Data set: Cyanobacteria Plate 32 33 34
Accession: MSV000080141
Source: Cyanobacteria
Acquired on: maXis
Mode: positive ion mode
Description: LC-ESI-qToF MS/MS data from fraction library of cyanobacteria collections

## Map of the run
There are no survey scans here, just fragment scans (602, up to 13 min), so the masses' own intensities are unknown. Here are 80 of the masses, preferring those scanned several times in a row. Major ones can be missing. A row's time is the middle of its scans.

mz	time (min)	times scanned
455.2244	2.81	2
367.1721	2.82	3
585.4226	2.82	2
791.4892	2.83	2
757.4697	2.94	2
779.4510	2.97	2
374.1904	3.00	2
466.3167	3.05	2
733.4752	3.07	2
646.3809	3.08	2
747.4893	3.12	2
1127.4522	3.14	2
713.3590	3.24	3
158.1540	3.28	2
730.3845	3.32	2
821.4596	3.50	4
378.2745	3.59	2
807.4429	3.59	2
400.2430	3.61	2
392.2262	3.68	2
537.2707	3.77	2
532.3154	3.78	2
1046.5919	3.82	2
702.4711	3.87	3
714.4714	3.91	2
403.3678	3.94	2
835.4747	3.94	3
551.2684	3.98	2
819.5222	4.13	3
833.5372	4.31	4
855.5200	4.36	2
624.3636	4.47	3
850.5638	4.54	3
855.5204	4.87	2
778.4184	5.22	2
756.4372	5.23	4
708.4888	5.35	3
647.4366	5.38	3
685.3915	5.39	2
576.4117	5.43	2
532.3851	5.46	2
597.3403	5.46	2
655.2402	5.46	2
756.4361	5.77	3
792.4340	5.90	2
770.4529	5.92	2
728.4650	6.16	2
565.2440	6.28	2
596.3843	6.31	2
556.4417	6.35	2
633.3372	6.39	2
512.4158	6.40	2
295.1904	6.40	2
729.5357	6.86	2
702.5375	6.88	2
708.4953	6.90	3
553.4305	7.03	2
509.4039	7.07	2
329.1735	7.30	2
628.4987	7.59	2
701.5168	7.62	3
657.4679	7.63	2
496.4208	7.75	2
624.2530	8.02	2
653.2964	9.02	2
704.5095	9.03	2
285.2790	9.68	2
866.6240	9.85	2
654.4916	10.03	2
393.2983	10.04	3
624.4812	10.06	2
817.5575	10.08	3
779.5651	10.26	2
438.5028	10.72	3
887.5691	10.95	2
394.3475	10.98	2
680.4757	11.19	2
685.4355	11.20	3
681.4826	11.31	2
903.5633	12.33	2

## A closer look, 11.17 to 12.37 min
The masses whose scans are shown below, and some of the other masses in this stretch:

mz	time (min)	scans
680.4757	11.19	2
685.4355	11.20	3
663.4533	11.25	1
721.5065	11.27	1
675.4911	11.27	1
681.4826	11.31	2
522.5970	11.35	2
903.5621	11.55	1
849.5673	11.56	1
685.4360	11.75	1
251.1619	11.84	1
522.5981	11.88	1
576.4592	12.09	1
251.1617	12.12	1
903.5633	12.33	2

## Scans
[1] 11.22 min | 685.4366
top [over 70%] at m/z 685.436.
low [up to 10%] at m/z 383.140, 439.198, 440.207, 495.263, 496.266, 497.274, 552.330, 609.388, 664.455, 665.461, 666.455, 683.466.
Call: Tentative composition C42H63NaO4P+.

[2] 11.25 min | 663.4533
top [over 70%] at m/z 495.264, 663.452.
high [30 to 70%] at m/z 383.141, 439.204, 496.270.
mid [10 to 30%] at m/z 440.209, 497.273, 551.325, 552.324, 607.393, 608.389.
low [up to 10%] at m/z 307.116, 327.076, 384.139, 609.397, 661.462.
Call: [M+H]+, C42H63O4P, CC(C)(C)c1ccc(OP(=O)(Oc2ccc(C(C)(C)C)cc2C(C)(C)C)Oc2ccc(C(C)(C)C)cc2C(C)(C)C)c(C(C)(C)C)c1, Tris(2,4-di-tert-butylphenyl)phosphate [level 2].
Peak formulas, by exact mass: 383.141: C22H24O4P+; 439.204: C26H32O4P+; 495.264: C30H40O4P+; 551.325: C34H48O4P+; 607.393: C38H56O4P+ (loss of C4H8); 663.452: precursor

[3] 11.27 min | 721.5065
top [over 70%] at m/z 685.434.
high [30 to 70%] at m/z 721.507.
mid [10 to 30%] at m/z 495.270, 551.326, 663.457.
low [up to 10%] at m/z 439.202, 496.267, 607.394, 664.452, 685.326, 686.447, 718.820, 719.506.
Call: Tentative composition C44H70N2O4P+. Another ion of the same compound would help confirm this. Some main peaks are unassigned, so the spectrum may be mixed.

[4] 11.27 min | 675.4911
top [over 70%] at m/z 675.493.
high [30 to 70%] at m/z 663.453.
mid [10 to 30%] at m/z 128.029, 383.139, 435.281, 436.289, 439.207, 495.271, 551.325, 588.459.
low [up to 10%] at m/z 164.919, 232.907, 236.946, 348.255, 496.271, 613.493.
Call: The ion is C37H68N2NaO7+. A better scan would help confirm this.

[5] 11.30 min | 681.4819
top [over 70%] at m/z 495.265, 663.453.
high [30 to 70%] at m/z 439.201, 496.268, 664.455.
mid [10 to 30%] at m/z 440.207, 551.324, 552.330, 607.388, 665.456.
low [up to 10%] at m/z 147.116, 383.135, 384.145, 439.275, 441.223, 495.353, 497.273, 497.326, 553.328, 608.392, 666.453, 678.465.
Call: Likely Tris(2,4-di-tert-butylphenyl)phosphate, CC(C)(C)c1ccc(OP(=O)(Oc2ccc(C(C)(C)C)cc2C(C)(C)C)Oc2ccc(C(C)(C)C)cc2C(C)(C)C)c(C(C)(C)C)c1 (C42H63O4P, [M+NH4]+). The selected precursor is its M+1 isotope peak. (p = 0.70)

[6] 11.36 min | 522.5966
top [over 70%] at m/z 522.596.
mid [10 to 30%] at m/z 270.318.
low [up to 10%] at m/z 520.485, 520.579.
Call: The ion is C36H76N+. A better scan would help confirm this.

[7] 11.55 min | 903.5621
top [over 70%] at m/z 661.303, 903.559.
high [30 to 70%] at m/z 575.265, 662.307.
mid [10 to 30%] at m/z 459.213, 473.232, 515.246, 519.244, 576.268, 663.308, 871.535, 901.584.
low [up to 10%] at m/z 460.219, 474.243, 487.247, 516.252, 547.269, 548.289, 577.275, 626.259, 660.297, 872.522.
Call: Tentative composition C55H75N4O7+. A better scan would help confirm this. (p = 0.74).
Peak formulas, by exact mass: 474.243: C33H32NO2+; 548.289: C35H38N3O3+; 575.265: C35H35N4O4+; 577.275: C32H39N3O7+•; 660.297: C41H42NO7+; 661.303: C39H41N4O6+; 871.535: C54H71N4O6+ (loss of CH4O); 872.522: C54H70N3O7+ (loss of CH5N); 903.559: precursor

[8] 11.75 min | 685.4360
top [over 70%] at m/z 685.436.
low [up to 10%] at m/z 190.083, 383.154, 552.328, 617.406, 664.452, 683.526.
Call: Tentative composition C42H63NaO4P+. Another ion of the same compound would help confirm this.

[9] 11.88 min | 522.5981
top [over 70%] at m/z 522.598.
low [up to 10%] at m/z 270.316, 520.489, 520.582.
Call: The ion is C36H76N+.

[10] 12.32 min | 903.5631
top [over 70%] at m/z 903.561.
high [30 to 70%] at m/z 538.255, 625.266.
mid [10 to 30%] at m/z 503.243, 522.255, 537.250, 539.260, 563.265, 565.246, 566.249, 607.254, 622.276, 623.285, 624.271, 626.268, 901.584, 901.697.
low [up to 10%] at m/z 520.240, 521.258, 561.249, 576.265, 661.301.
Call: Tentative composition C55H75N4O7+. A better scan would help confirm this. (p = 0.73).
Peak formulas, by exact mass: 520.240: C29H34N3O6+; 521.258: C32H33N4O3+; 537.250: C32H33N4O4+; 561.249: C34H33N4O4+; 563.265: C34H35N4O4+; 565.246: C33H33N4O5+; 566.249: C33H34N4O5+•; 576.265: C36H36N2O5+•; 607.254: C35H35N4O6+; 622.276: C38H40NO7+; 623.285: C36H39N4O6+; 624.271: C36H38N3O7+; 625.266: C35H37N4O7+; 661.301: C39H41N4O6+; 903.561: precursor
Candidates for C55H74N4O7 [M+H]+, with the chance of each: C=Cc1c(C)c2cc3nc(c4c5nc(cc6[nH]c(cc1[nH]2)c(C)c6CC)C(C)=C5C(=O)OC4(O)C(=O)OC)C(CCC(=O)OCC=C(C)CCCC(C)CCCC(C)CCCC(C)C)C3C 0.14; something else 0.86

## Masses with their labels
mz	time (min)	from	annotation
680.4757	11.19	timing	probably [M+NH4]+ of the molecule that gives 663.4533 (putatively Tris(2,4-di-tert-butylphenyl)phosphate), usually a lab contaminant
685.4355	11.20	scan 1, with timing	probably [M+Na]+ of the molecule that gives 663.4533 (putatively Tris(2,4-di-tert-butylphenyl)phosphate), usually a lab contaminant
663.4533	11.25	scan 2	putatively Tris(2,4-di-tert-butylphenyl)phosphate, C42H63O4P [M+H]+, usually a lab contaminant
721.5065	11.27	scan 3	tentatively C44H70N2O4P+ (the spectrum may be mixed)
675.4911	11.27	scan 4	probably C37H68N2NaO7+
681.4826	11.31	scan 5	perhaps an isotope peak of C42H67NO4P+
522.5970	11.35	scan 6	probably C36H76N+
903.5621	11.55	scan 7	tentatively C55H75N4O7+
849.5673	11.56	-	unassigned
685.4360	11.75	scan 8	tentatively C42H63NaO4P+
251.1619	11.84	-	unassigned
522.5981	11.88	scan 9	probably C36H76N+
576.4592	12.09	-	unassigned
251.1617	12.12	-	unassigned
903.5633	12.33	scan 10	tentatively C55H75N4O7+

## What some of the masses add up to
- At 11.25 min, 3 masses probably come from one molecule, putatively Tris(2,4-di-tert-butylphenyl)phosphate (C42H63O4P), usually a lab contaminant: 663.4533 [M+H]+, 685.4355 [M+Na]+ and 680.4757 [M+NH4]+.